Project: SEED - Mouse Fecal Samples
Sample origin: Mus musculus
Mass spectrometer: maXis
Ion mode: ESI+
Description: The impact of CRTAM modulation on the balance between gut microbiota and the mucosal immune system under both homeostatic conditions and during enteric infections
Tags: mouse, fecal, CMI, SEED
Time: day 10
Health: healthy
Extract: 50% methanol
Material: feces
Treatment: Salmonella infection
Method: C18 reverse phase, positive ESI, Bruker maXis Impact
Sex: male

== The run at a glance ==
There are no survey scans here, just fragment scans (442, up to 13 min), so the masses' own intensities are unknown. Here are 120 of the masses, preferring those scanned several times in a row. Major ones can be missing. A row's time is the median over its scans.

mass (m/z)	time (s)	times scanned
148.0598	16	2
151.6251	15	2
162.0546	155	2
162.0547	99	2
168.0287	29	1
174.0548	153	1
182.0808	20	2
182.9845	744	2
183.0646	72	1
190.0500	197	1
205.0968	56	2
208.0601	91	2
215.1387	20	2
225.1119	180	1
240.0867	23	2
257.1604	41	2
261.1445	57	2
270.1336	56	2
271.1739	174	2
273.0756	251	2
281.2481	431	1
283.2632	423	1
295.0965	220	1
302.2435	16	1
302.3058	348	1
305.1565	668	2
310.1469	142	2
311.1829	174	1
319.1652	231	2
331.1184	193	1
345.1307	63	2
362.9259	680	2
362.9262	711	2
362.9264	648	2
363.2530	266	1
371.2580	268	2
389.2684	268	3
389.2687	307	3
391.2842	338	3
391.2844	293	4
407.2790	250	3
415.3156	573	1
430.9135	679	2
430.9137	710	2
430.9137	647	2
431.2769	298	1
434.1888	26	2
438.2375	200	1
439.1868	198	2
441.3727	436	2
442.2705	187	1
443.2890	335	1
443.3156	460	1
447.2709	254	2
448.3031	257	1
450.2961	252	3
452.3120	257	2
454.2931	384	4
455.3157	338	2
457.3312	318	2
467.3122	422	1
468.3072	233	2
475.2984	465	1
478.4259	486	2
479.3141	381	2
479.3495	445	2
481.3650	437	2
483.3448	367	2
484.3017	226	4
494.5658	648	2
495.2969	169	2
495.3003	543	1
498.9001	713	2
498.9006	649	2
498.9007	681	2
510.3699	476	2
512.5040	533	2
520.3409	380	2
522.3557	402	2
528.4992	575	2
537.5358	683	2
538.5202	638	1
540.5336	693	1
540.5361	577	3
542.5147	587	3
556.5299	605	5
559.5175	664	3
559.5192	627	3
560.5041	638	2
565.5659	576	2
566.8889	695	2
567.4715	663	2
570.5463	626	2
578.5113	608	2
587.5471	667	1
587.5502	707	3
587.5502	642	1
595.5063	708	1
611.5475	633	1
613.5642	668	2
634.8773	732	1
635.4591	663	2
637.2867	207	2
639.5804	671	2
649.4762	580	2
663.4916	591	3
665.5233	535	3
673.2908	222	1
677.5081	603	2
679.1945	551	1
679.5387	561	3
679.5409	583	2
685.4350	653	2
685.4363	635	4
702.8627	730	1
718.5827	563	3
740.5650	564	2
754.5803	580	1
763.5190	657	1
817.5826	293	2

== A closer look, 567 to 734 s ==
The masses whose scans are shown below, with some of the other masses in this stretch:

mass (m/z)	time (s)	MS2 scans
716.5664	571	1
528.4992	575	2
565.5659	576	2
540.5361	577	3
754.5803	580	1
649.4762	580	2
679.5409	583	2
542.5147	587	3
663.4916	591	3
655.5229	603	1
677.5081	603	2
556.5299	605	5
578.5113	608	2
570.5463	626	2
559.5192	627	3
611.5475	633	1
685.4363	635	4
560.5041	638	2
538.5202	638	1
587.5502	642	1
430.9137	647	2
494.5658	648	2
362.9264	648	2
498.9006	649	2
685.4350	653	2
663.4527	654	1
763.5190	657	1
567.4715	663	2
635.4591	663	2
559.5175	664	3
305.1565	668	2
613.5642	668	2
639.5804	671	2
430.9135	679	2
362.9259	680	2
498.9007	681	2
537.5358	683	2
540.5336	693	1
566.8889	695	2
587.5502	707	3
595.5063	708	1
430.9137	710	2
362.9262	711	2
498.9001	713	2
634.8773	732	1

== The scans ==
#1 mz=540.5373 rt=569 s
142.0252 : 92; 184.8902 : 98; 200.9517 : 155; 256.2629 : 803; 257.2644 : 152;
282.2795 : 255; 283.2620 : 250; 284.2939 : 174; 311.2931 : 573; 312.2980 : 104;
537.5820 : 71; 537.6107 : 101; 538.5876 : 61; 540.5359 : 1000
Tentative composition C34H70NO3+. This scan alone may not settle the call.
Peaks:
256.2629 C16H34NO+
282.2795 C18H36NO+
283.2620 C18H35O2+
284.2939 C18H38NO+
311.2931 C20H39O2+
540.5359 precursor

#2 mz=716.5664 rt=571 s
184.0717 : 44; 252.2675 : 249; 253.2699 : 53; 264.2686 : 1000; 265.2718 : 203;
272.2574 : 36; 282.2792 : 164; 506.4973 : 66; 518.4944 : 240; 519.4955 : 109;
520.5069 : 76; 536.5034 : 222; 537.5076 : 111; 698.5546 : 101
Ion C40H78NO9+, likely [M+H]+ of C40H77NO9; structure open. Likely class: Sphingolipids.
Peaks:
252.2675 C17H34N+
264.2686 C18H34N+
282.2792 C18H36NO+
518.4944 C34H64NO2+
520.5069 C34H66NO2+
536.5034 C34H66NO3+
698.5546 C40H76NO8+ loss of H2O

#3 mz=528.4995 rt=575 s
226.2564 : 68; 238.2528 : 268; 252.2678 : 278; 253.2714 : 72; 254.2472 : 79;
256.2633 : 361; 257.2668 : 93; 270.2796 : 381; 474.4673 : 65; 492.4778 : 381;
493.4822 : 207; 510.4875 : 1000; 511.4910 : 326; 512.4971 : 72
Ion C32H66NO4+, likely [M+H]+ of C32H65NO4; structure open. Likely class: Sphingolipids.
Peaks:
238.2528 C16H32N+
252.2678 C17H34N+
254.2472 C16H32NO+
256.2633 C16H34NO+
270.2796 C17H36NO+
474.4673 C32H60NO+ loss of 3 H2O
492.4778 C32H62NO2+ loss of 2 H2O
510.4875 C32H64NO3+ loss of H2O

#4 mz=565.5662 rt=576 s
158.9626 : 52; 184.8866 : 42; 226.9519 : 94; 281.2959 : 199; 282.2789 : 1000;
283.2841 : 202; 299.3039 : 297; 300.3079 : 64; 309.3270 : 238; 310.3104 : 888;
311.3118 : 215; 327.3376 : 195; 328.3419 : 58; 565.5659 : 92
Likely N-[2-(hexadecanoylamino)ethyl]octadecanamide, CCCCCCCCCCCCCCCCCC(=O)NCCNC(=O)CCCCCCCCCCCCCCC or a close isomer (C36H72N2O2, [M+H]+). Likely class: Fatty Acyls.
Peaks:
281.2959 C18H37N2+
282.2789 C18H36NO+
299.3039 C18H39N2O+
309.3270 C20H41N2+
310.3104 C20H40NO+
327.3376 C20H43N2O+
565.5659 precursor

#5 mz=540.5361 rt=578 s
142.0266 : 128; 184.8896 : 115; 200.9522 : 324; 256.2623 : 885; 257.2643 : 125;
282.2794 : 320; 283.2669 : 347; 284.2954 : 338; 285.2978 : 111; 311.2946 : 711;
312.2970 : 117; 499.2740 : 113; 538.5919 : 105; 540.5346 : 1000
Tentative composition C34H70NO3+. This scan alone may not settle the call.
Peaks:
256.2623 C16H34NO+
282.2794 C18H36NO+
284.2954 C18H38NO+
311.2946 C20H39O2+
540.5346 precursor

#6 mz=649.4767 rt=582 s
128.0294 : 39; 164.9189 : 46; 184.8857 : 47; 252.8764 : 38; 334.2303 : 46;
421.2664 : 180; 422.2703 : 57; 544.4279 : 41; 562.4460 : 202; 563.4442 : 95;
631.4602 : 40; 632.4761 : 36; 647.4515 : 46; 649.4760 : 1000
The ion is C35H66N2NaO7+. This scan alone may not settle the call.

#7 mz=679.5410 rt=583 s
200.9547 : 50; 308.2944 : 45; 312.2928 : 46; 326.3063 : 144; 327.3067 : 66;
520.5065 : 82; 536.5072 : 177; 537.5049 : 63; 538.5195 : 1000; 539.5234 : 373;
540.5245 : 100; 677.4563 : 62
[M+H]+ of PE-Cer 34:0;O3, C36H75N2O7P.
Peaks:
308.2944 C20H38NO+
520.5065 C34H66NO2+
538.5195 C34H68NO3+

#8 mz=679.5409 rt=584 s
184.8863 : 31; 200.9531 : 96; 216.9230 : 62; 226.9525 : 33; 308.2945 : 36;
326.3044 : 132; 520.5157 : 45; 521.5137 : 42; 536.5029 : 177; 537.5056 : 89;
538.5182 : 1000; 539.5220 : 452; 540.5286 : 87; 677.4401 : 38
A weak lead: PE-Cer 34:0;O3, C36H75N2O7P, [M+H]+. This scan alone may not settle the call.
Peaks:
326.3044 C20H40NO2+
536.5029 C34H66NO3+
538.5182 C34H68NO3+

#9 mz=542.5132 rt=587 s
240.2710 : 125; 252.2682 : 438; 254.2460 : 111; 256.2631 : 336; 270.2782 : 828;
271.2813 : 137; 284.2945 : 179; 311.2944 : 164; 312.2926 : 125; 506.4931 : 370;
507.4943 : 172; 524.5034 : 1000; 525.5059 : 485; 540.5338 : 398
Ion C33H68NO4+, likely [M+H]+ of C33H67NO4; structure open. Likely class: Sphingolipids.
Peaks:
252.2682 C17H34N+
256.2631 C16H34NO+
270.2782 C17H36NO+
284.2945 C18H38NO+
311.2944 C20H39O2+
506.4931 C33H64NO2+ loss of 2 H2O
524.5034 C33H66NO3+ loss of H2O

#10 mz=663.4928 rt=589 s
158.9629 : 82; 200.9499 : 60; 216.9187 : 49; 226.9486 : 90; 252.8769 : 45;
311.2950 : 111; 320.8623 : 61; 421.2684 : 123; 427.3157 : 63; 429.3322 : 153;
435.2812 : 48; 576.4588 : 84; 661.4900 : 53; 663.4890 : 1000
Tentatively Topostin D (D640), CCCCCCCCCCCCCC(CC(=O)NCC(=O)NC(CO)C(=O)O)OC(=O)CCCCCCCCCCCC(C)C or a related isomer (C36H68N2O7, [M+Na]+). Likely class: Carboxylic acids and derivatives. This scan alone may not settle the call.
Peaks:
311.2950 C20H39O2+
421.2684 C21H38N2NaO5+
435.2812 C22H40N2NaO5+
663.4890 precursor

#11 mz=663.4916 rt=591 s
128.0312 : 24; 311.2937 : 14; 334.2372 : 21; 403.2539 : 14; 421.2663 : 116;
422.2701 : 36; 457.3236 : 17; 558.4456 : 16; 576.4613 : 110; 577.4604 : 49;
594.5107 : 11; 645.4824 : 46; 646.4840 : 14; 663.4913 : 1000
Tentatively Topostin D (D640), CCCCCCCCCCCCCC(CC(=O)NCC(=O)NC(CO)C(=O)O)OC(=O)CCCCCCCCCCCC(C)C or a related isomer (C36H68N2O7, [M+Na]+). Likely class: Carboxylic acids and derivatives.
Peaks:
128.0312 C3H7NNaO3+
311.2937 C20H39O2+
334.2372 C20H32NO3+
421.2663 C21H38N2NaO5+
457.3236 C22H46N2NaO6+
558.4456 C33H61NNaO4+
594.5107 C36H68NO5+ loss of NNaO2
645.4824 C36H66N2NaO6+ loss of H2O
663.4913 precursor

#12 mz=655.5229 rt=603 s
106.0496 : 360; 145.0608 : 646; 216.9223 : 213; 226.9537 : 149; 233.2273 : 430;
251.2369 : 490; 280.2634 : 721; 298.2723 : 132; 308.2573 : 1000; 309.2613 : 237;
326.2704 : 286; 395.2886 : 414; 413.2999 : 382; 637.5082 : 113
Ion C37H71N2O7+, likely [M+H]+ of C37H70N2O7; structure open. Likely class: Carboxylic acids and derivatives.
Candidates for C37H70N2O7 [M+H]+, with the chance of each:
CC(C)CCCCCCCCCCCC(=O)OC(CCCCCCCCCCCC(C)C)CC(=O)NCC(=O)NC(CO)C(=O)O: 49%
NAGlySer 15:0/17:0, CCCCCCCCCCCCCCC(=O)OC(CCCCCCCC)CCCCCCCC(=O)NCC(=O)NC(CO)C(=O)O: 5%
not listed: 46%
Peaks:
106.0496 C3H8NO3+
145.0608 C5H9N2O3+
251.2369 C17H31O+
280.2634 C18H34NO+
298.2723 C18H36NO2+
308.2573 C19H34NO2+
326.2704 C22H34N2+•
395.2886 C22H39N2O4+
413.2999 C22H41N2O5+

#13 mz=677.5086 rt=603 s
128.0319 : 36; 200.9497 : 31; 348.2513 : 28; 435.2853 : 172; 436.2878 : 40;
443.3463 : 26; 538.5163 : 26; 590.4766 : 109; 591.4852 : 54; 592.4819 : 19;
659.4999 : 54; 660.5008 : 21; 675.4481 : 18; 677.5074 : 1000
Ion C37H70N2NaO7+, likely [M+Na]+ of C37H70N2O7; structure open.

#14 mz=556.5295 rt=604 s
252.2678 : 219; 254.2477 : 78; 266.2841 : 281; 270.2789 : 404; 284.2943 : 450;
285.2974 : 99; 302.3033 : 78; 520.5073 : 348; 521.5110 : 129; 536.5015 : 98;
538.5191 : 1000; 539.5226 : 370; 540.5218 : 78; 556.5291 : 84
Ion C34H70NO4+, likely [M+H]+ of C34H69NO4; structure open. Likely class: Sphingolipids.
Peaks:
252.2678 C17H34N+
254.2477 C16H32NO+
266.2841 C18H36N+
270.2789 C17H36NO+
284.2943 C18H38NO+
302.3033 C18H40NO2+
520.5073 C34H66NO2+ loss of 2 H2O
538.5191 C34H68NO3+ loss of H2O
556.5291 precursor

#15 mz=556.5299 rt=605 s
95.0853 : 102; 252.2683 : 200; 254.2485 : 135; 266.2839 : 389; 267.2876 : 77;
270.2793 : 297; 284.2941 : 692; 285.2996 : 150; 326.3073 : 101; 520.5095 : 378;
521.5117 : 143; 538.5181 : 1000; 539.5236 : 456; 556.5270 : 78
Likely the lipid Cer 34:0;O3 (C34H69NO4, [M+H]+).
Peaks:
95.0853 C7H11+
252.2683 C17H34N+
254.2485 C16H32NO+
266.2839 C18H36N+
270.2793 C17H36NO+
284.2941 C18H38NO+
520.5095 C34H66NO2+ loss of 2 H2O
538.5181 C34H68NO3+ loss of H2O
556.5270 precursor

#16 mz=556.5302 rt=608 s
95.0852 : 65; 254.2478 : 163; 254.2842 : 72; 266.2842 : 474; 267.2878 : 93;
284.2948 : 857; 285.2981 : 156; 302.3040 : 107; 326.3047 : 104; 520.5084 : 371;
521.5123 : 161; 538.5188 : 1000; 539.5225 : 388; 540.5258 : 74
Likely the lipid Cer 34:0;O3 (C34H69NO4, [M+H]+).
Peaks:
95.0852 C7H11+
254.2478 C16H32NO+
254.2842 C17H36N+
266.2842 C18H36N+
284.2948 C18H38NO+
302.3040 C18H40NO2+
326.3047 C20H40NO2+
520.5084 C34H66NO2+ loss of 2 H2O
538.5188 C34H68NO3+ loss of H2O

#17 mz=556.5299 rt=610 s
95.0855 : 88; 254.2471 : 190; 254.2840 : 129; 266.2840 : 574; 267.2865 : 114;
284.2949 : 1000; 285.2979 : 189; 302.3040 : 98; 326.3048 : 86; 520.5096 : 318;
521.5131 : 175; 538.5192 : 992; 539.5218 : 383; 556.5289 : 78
Likely the lipid Cer 34:0;O3 (C34H69NO4, [M+H]+).
Peaks:
95.0855 C7H11+
254.2471 C16H32NO+
254.2840 C17H36N+
266.2840 C18H36N+
284.2949 C18H38NO+
302.3040 C18H40NO2+
326.3048 C20H40NO2+
520.5096 C34H66NO2+ loss of 2 H2O
538.5192 C34H68NO3+ loss of H2O
556.5289 precursor

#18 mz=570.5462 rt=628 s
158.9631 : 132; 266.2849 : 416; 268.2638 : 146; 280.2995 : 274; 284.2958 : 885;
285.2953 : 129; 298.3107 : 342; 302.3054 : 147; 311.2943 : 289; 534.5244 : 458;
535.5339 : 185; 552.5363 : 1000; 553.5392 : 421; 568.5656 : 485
[M+H]+ of Cer 35:0;O3, C35H71NO4.
Peaks:
266.2849 C18H36N+
268.2638 C17H34NO+
280.2995 C19H38N+
298.3107 C19H40NO+
302.3054 C18H40NO2+
311.2943 C20H39O2+
534.5244 C35H68NO2+ loss of 2 H2O
552.5363 C35H70NO3+ loss of H2O

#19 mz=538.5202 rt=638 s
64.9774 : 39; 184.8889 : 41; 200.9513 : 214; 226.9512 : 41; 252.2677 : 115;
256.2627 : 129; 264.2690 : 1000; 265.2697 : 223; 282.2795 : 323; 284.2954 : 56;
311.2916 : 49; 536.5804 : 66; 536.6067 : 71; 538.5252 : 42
Lipid: Cer 18:1;O2/16:0 (C34H67NO3, [M+H]+).
Peaks:
252.2677 C17H34N+
256.2627 C16H34NO+
264.2690 C18H34N+
282.2795 C18H36NO+
284.2954 C18H38NO+

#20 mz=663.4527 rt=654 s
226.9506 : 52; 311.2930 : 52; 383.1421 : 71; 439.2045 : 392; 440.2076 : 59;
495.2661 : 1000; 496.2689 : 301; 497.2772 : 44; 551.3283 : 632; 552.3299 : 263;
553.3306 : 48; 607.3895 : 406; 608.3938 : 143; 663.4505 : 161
Putatively Tris(2,4-di-tert-butylphenyl)phosphate (C42H63O4P, [M+H]+): CC(C)(C)c1ccc(OP(=O)(Oc2ccc(C(C)(C)C)cc2C(C)(C)C)Oc2ccc(C(C)(C)C)cc2C(C)(C)C)c(C(C)(C)C)c1. Belongs to Organic acids and derivatives / Organic phosphoric acids and derivatives.
Peaks:
495.2661 C30H40O4P+
551.3283 C34H48O4P+
607.3895 C38H56O4P+ loss of C4H8
663.4505 precursor

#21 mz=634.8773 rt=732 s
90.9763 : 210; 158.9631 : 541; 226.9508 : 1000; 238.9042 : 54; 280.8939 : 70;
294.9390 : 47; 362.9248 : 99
Reads as salt cluster ion.

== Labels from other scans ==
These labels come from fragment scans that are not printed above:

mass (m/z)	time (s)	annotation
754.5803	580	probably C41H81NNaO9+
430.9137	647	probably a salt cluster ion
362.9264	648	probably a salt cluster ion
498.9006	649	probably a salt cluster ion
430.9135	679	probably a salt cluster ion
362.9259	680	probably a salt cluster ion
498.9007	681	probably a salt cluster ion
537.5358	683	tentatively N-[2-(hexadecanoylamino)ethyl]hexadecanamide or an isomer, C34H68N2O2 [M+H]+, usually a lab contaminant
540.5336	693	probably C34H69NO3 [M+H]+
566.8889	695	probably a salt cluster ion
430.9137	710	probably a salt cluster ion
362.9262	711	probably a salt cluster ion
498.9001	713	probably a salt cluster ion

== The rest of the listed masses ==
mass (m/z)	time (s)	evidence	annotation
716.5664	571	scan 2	probably C40H77NO9 [M+H]+
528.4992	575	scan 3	probably C32H65NO4 [M+H]+
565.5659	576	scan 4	likely N-[2-(hexadecanoylamino)ethyl]octadecanamide or an isomer, C36H72N2O2 [M+H]+, usually a lab contaminant
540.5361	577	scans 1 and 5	tentatively C34H70NO3+
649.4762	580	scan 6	probably C35H66N2NaO7+
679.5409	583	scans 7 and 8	PE-Cer 34:0;O3, C36H75N2O7P [M+H]+
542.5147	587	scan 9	probably C33H67NO4 [M+H]+
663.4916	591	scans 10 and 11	tentatively Topostin D (D640) or an isomer, C36H68N2O7 [M+Na]+
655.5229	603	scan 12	probably C37H70N2O7 [M+H]+
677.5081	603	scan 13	probably C37H70N2O7 [M+Na]+
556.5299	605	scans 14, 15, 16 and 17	likely Cer 34:0;O3, C34H69NO4 [M+H]+
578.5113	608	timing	probably [M+Na]+ of the molecule that gives 556.5299 (likely Cer 34:0;O3)
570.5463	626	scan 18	Cer 35:0;O3, C35H71NO4 [M+H]+
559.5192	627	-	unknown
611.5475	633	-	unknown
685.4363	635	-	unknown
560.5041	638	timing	probably [M+Na]+ of the molecule that gives 538.5202 (Cer 18:1;O2/16:0)
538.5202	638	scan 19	Cer 18:1;O2/16:0, C34H67NO3 [M+H]+
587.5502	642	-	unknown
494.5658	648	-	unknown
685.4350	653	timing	probably [M+Na]+ of the molecule that gives 663.4527 (putatively Tris(2,4-di-tert-butylphenyl)phosphate), usually a lab contaminant
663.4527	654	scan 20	putatively Tris(2,4-di-tert-butylphenyl)phosphate, C42H63O4P [M+H]+, usually a lab contaminant
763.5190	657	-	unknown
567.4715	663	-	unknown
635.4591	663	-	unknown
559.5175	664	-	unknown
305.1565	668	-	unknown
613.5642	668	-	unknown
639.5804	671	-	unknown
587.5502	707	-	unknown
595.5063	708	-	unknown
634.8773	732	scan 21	probably a salt cluster ion

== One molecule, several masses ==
- At 605 s, 2 masses probably come from one molecule, likely Cer 34:0;O3 (C34H69NO4): 556.5299 [M+H]+ and 578.5113 [M+Na]+.
- At 638 s, 2 masses probably come from one molecule, Cer 18:1;O2/16:0 (C34H67NO3): 538.5202 [M+H]+ and 560.5041 [M+Na]+.
- At 654 s, 2 masses probably come from one molecule, putatively Tris(2,4-di-tert-butylphenyl)phosphate (C42H63O4P), usually a lab contaminant: 663.4527 [M+H]+ and 685.4350 [M+Na]+.